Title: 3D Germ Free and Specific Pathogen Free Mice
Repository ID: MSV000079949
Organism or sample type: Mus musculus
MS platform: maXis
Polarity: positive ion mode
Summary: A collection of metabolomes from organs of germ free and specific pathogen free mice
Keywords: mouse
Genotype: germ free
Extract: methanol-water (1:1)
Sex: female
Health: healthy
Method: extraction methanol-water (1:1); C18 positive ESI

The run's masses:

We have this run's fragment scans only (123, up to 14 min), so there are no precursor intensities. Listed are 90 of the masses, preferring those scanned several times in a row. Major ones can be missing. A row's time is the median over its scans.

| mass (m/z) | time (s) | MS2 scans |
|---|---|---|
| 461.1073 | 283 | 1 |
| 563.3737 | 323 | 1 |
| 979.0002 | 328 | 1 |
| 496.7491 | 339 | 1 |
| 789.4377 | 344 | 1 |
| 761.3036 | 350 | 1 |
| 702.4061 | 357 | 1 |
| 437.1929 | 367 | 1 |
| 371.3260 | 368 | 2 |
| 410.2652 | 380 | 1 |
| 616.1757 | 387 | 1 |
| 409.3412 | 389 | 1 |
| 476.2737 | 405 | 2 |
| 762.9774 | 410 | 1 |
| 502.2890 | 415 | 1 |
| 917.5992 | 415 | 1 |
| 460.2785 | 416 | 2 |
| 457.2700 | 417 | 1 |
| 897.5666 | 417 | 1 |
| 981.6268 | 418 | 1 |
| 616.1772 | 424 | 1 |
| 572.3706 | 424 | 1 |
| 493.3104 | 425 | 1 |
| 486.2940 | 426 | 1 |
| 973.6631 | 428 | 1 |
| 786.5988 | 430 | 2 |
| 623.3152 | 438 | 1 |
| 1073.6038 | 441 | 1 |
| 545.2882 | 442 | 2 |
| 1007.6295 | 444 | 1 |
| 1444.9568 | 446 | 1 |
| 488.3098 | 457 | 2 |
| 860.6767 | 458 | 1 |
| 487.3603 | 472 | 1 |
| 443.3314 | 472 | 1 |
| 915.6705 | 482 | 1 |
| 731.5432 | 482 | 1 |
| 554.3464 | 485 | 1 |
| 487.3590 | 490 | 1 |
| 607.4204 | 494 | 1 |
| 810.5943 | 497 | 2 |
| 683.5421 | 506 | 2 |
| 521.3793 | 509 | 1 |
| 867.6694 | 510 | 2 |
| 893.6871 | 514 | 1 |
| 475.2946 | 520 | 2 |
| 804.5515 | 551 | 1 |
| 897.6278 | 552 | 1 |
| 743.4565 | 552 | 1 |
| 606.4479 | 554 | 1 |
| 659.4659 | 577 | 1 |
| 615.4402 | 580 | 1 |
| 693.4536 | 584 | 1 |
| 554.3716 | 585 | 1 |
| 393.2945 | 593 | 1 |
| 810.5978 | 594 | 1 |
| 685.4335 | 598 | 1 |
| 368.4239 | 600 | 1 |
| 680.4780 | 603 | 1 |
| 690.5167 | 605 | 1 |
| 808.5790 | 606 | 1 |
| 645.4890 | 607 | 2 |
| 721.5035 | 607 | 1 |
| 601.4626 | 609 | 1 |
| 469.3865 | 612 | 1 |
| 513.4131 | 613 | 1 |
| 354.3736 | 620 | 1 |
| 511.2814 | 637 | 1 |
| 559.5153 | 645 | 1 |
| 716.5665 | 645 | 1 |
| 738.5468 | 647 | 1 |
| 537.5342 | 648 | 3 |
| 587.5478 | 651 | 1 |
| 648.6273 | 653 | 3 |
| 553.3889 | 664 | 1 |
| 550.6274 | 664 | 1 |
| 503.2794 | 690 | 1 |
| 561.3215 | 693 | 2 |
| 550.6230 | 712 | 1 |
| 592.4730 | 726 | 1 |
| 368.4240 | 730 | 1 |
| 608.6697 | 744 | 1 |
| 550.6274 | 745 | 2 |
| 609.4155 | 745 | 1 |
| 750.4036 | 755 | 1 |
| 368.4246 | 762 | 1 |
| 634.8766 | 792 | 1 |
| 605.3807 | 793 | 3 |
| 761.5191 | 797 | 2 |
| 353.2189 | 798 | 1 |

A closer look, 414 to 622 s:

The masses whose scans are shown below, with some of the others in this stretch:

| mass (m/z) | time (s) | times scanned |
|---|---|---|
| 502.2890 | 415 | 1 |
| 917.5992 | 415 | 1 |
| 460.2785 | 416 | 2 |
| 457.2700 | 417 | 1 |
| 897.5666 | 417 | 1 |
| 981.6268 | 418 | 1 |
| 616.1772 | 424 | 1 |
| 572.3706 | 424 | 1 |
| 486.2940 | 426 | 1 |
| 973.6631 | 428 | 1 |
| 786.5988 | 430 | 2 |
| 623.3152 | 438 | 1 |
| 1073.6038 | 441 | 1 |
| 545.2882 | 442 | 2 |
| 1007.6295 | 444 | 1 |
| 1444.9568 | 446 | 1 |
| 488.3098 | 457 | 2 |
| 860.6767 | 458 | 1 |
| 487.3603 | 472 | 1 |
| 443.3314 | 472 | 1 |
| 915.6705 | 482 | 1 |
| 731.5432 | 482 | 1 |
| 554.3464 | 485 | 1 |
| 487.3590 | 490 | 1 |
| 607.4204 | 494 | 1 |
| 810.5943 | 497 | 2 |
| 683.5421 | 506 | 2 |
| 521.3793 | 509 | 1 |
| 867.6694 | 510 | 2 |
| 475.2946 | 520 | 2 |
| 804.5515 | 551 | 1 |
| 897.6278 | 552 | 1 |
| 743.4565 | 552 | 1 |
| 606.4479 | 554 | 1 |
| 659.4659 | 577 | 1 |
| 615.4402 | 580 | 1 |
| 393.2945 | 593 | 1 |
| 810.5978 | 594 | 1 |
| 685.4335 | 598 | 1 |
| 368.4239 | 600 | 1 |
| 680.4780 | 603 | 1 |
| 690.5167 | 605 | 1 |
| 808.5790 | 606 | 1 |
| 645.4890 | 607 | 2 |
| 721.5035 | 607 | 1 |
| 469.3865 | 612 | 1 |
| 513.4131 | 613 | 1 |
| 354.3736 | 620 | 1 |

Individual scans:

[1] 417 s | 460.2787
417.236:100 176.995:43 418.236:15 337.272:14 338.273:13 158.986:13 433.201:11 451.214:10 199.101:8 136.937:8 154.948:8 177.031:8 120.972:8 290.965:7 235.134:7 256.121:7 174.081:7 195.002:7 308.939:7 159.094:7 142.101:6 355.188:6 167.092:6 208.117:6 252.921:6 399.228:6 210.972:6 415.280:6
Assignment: Tentatively the lipid LPE O-16:1 (C21H44NO6P, [M+Na]+).
Peaks:
  235.134 = C14H19O3+
  337.272 = C19H38NaO3+
  399.228 = C19H37NaO5P+ loss of C2H7NO
  417.236 = C19H39NaO6P+ loss of C2H5N

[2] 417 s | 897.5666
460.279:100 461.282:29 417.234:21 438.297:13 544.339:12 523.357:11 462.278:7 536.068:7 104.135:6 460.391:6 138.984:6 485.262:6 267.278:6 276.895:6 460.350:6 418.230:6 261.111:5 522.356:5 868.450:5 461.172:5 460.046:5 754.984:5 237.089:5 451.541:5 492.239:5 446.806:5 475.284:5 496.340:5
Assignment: Appears at about the same time as scan 1, and together they fit one molecule, C21H44NO6P, as [M+Na]+ there and [2M+Na]+ here. Tentatively the lipid LPE O-16:1 (C21H44NO6P, [2M+Na]+). Another ion of the same compound would help confirm this.
Peaks:
  267.278 = C17H35N2+
  496.340 = C24H51NO7P+
  523.357 = C25H51N2O9+
  544.339 = C26H52NNaO7P+

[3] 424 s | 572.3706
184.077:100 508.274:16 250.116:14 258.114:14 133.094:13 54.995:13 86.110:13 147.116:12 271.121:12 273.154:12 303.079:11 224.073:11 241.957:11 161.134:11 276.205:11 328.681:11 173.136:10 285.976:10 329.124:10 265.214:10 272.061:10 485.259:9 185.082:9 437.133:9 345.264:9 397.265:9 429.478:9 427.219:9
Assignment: The ion is C30H55NO7P+. This scan alone may not settle the call.

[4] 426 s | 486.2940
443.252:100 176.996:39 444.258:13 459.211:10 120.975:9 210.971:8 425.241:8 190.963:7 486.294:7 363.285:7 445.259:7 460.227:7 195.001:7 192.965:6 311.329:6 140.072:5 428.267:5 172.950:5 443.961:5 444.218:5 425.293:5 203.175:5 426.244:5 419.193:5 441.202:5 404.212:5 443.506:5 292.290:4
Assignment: Tentatively the lipid LPE O-18:2 (C23H46NO6P, [M+Na]+).
Peaks:
  363.285 = C21H40NaO3+
  425.241 = C21H39NaO5P+ loss of C2H7NO
  443.252 = C21H41NaO6P+ loss of C2H5N
  486.294 = C23H46NNaO6P+ precursor

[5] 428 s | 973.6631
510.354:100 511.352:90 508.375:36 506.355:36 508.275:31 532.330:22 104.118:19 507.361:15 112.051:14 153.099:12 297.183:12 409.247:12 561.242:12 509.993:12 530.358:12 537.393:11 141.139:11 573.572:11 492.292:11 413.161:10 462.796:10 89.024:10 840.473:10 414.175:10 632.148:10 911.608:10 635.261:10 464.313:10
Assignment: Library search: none. No formula scored well. By mass alone: 141.139 C8H17N2+, 104.118 C4H14N3+, 89.024 C3H5O3+.

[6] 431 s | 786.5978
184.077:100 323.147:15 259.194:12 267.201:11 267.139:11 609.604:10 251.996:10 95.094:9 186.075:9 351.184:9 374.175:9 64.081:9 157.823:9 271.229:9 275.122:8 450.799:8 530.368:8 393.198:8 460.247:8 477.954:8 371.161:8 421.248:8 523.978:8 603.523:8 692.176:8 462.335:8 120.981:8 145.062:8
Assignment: Ion formula probably C44H85NO8P+. Likely class: Glycerophospholipids.
Peaks:
  184.077 = C12H10NO+
  259.194 = C17H25NO+•
  267.139 = C18H19O2+
  371.161 = C18H28O6P+
  421.248 = C24H38O4P+
  460.247 = C22H39NO7P+
  462.335 = C24H49NO5P+

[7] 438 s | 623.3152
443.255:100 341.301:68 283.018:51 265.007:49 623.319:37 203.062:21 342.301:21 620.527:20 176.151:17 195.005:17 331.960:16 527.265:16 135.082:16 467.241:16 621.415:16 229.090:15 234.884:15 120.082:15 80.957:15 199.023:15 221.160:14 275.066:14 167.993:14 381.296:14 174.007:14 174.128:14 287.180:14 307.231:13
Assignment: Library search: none. No formula scored well. Precursor loses C6H12O6 to 443.255. By mass alone: 174.128 C12H16N+.

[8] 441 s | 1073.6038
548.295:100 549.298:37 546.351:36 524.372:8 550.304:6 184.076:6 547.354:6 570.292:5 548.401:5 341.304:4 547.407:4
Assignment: The ion is C48H96N2NaO18P2+. Another ion of the same compound would help confirm this. Some main peaks are unassigned, so the spectrum may be mixed.

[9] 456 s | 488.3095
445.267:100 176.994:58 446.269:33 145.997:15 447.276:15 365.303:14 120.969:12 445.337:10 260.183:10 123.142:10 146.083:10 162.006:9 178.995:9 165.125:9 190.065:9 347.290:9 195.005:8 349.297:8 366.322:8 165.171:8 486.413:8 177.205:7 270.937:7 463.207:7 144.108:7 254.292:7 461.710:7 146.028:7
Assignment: Tentatively the lipid LPE O-18:1 (C23H48NO6P, [M+Na]+).
Peaks:
  120.969 = C2H2O4P+
  145.997 = C2H6NNaO3P+
  165.125 = C9H18NaO+
  347.290 = C21H40NaO2+
  365.303 = C21H42NaO3+
  445.267 = C21H43NaO6P+ loss of C2H5N

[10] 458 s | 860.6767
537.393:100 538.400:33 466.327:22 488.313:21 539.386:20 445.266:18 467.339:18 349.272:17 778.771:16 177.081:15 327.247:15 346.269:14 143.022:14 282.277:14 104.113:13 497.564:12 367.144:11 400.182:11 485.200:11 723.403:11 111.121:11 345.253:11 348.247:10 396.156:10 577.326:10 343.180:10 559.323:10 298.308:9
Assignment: Ion formula probably C55H90NO6+.

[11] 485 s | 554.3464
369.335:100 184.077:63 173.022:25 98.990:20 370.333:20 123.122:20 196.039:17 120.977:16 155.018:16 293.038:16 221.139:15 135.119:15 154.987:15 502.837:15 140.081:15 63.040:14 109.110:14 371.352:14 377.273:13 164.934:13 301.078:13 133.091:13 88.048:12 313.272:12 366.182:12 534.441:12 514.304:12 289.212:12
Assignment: Ion formula probably C26H53NO9P+. This scan alone may not settle the call.

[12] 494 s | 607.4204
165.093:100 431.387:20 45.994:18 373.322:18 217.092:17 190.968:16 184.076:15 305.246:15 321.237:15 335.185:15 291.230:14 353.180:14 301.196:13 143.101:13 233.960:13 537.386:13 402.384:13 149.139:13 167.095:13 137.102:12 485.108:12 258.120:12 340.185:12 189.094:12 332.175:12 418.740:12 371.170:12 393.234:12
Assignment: Ion formula probably C35H59O8+. This scan alone may not settle the call. Some main peaks are unassigned, so the spectrum may be mixed.

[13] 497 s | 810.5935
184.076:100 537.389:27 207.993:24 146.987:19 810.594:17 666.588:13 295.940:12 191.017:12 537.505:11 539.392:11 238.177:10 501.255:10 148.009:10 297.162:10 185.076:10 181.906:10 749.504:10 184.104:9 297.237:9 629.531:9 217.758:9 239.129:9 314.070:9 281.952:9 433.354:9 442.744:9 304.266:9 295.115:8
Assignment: Ion formula probably C44H86NNaO8P+. Another ion of the same compound would help confirm this.
Peaks:
  184.076 = C12H10NO+
  238.177 = C12H25NNaO2+
  239.129 = C13H19O4+
  537.389 = C28H58O7P+
  666.588 = C39H82NNaO3P+
  810.594 = C44H86NNaO8P+ precursor

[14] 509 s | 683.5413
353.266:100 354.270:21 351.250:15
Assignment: The ion is C38H76NaO8+. This scan alone may not settle the call.
Peaks:
  351.250 = C19H36NaO4+
  353.266 = C19H38NaO4+

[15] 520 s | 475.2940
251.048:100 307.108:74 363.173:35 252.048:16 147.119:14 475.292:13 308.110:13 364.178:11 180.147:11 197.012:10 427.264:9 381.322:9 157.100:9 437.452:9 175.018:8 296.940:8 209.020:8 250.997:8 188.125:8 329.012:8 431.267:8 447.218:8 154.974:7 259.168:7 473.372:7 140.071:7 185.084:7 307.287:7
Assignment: Ion formula probably C28H44O4P+. This scan alone may not settle the call.
Peaks:
  307.108 = C16H20O4P+
  363.173 = C20H28O4P+
  475.292 = C28H44O4P+ precursor
Structure candidates for C28H43O4P [M+H]+, most likely first:
  bis(4-tert-butylphenyl) 2-ethylhexyl phosphate, CCCCC(CC)COP(=O)(Oc1ccc(C(C)(C)C)cc1)Oc1ccc(C(C)(C)C)cc1: 0.24
  CC(C)(C)CC(C)(C)c1ccc(OP(=O)(O)Oc2ccc(C(C)(C)CC(C)(C)C)cc2)cc1: 0.19
  bis(4-octylphenyl) hydrogen phosphate, CCCCCCCCc1ccc(OP(=O)(O)Oc2ccc(CCCCCCCC)cc2)cc1: 0.04
  2-hexyldecyl diphenyl phosphate, CCCCCCCCC(CCCCCC)COP(=O)(Oc1ccccc1)Oc1ccccc1: 0.03
  bis(2,4-ditert-butylphenyl) hydrogen phosphate, CC(C)(C)c1ccc(OP(=O)(O)Oc2ccc(C(C)(C)C)cc2C(C)(C)C)c(C(C)(C)C)c1: 0.03
  something else: 0.47

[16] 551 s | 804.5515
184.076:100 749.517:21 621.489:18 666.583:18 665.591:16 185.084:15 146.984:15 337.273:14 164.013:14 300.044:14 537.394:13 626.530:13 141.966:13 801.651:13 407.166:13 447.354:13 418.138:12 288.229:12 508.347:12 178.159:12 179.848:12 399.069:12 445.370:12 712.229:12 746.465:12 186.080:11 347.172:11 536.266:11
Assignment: Likely formula C46H78NO8P ([M+H]+, ion C46H79NO8P+). Likely class: Glycerophospholipids.
Peaks:
  146.984 = C4H4O4P+
  178.159 = C12H20N+
  184.076 = C12H10NO+
  185.084 = C12H11NO+•
  337.273 = C21H37O3+
  621.489 = C41H65O4+
  665.591 = C45H77O3+
  666.583 = C44H76NO3+
  749.517 = C46H72NO5P+•

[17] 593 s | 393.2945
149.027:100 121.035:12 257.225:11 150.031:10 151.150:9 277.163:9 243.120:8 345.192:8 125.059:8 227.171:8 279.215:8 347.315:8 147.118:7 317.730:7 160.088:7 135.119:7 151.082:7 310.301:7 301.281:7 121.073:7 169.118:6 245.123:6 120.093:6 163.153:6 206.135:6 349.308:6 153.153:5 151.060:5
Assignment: The ion is C22H42NaO4+. This scan alone may not settle the call. Some main peaks are unassigned, so the spectrum may be mixed.

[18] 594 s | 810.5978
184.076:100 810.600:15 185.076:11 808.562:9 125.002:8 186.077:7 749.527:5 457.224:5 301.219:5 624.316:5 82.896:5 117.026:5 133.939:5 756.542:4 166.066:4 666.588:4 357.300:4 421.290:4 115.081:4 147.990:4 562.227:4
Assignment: Likely the lipid PC 38:4 (C46H84NO8P, [M+H]+).
Peaks:
  166.066 = C12H8N+
  184.076 = C12H10NO+
  357.300 = C21H41O4+
  421.290 = C32H37+
  810.600 = C46H85NO8P+ precursor

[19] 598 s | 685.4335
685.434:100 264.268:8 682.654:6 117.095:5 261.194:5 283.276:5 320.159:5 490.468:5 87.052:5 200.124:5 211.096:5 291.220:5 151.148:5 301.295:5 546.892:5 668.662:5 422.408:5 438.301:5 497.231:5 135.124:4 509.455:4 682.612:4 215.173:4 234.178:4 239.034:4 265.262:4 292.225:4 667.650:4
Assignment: The ion is C42H63NaO4P+. Another ion of the same compound would help confirm this.

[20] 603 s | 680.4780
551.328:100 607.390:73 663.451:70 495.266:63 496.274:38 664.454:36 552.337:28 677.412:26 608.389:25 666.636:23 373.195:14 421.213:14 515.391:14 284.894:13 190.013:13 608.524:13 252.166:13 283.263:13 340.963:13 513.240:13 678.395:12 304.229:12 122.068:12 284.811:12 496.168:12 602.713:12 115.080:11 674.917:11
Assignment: Ion formula probably C42H67NO4P+.

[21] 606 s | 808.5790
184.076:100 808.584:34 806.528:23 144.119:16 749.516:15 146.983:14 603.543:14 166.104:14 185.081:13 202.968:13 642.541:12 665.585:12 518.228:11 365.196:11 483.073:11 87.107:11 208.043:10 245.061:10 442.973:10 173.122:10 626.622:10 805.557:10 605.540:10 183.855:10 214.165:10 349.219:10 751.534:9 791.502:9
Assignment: Ion formula probably C46H83NO8P+. This scan alone may not settle the call.

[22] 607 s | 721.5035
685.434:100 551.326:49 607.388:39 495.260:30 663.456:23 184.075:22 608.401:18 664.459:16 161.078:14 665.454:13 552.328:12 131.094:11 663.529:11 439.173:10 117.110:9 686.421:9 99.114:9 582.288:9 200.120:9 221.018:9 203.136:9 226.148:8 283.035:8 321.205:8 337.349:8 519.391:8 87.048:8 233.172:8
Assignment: Ion formula probably C44H70N2O4P+. Another ion of the same compound would help confirm this.
Peaks:
  551.326 = C34H48O4P+
  607.388 = C38H56O4P+
  663.456 = C42H64O4P+ loss of C2H6N2
  664.459 = C42H65O4P+•
  665.454 = C41H64NO4P+•

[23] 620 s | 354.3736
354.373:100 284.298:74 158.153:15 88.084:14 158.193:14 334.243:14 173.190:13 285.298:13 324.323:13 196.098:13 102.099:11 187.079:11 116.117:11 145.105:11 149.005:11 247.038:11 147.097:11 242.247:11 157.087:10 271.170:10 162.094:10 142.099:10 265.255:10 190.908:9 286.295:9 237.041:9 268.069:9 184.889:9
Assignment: The ion is C23H48NO+. This scan alone may not settle the call. Some main peaks are unassigned, so the spectrum may be mixed.

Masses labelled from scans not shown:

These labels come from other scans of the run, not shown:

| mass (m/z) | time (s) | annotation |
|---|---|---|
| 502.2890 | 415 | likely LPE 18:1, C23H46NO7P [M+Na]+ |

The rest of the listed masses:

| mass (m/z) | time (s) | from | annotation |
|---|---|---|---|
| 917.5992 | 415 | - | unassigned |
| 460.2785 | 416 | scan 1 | tentatively LPE O-16:1, C21H44NO6P [M+Na]+ |
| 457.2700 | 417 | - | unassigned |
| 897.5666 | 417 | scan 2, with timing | probably [2M+Na]+ of the molecule that gives 460.2785 (tentatively LPE O-16:1) |
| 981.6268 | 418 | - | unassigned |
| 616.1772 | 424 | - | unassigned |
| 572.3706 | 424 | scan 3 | probably C30H55NO7P+ |
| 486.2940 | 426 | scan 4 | tentatively LPE O-18:2, C23H46NO6P [M+Na]+ |
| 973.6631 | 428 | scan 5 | unassigned |
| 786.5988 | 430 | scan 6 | tentatively C44H85NO8P+ |
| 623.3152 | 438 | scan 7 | unassigned |
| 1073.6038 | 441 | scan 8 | probably C48H96N2NaO18P2+ (the spectrum may be mixed) |
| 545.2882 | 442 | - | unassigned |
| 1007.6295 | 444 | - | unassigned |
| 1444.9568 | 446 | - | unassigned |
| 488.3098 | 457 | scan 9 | tentatively LPE O-18:1, C23H48NO6P [M+Na]+ |
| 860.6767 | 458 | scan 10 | tentatively C55H90NO6+ |
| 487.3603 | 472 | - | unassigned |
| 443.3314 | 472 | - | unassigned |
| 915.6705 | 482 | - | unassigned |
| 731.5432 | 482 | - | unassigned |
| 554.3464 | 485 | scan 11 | tentatively C26H53NO9P+ |
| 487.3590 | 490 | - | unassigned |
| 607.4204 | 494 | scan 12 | tentatively C35H59O8+ (the spectrum may be mixed) |
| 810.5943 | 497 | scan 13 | tentatively C44H86NNaO8P+ |
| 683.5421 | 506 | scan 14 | probably C38H76NaO8+ |
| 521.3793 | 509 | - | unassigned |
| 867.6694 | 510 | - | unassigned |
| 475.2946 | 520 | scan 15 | tentatively C28H44O4P+ |
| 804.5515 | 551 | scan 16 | probably C46H78NO8P [M+H]+ |
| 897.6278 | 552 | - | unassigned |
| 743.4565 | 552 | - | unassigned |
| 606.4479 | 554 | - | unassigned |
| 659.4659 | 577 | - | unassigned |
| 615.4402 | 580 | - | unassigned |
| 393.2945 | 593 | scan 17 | probably C22H42NaO4+ (the spectrum may be mixed) |
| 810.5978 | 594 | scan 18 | likely PC 38:4, C46H84NO8P [M+H]+ |
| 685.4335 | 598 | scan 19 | probably C42H63NaO4P+ |
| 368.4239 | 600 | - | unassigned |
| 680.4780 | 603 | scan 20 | tentatively C42H67NO4P+ |
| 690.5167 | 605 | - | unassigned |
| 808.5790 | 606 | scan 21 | tentatively C46H83NO8P+ |
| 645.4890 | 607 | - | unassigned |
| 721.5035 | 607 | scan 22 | tentatively C44H70N2O4P+ |
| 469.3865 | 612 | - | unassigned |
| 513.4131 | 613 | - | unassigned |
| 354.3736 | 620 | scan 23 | probably C23H48NO+ (the spectrum may be mixed) |

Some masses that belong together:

- At 416 s, 2 masses probably come from one molecule, tentatively LPE O-16:1 (C21H44NO6P): 460.2785 [M+Na]+ and 897.5666 [2M+Na]+.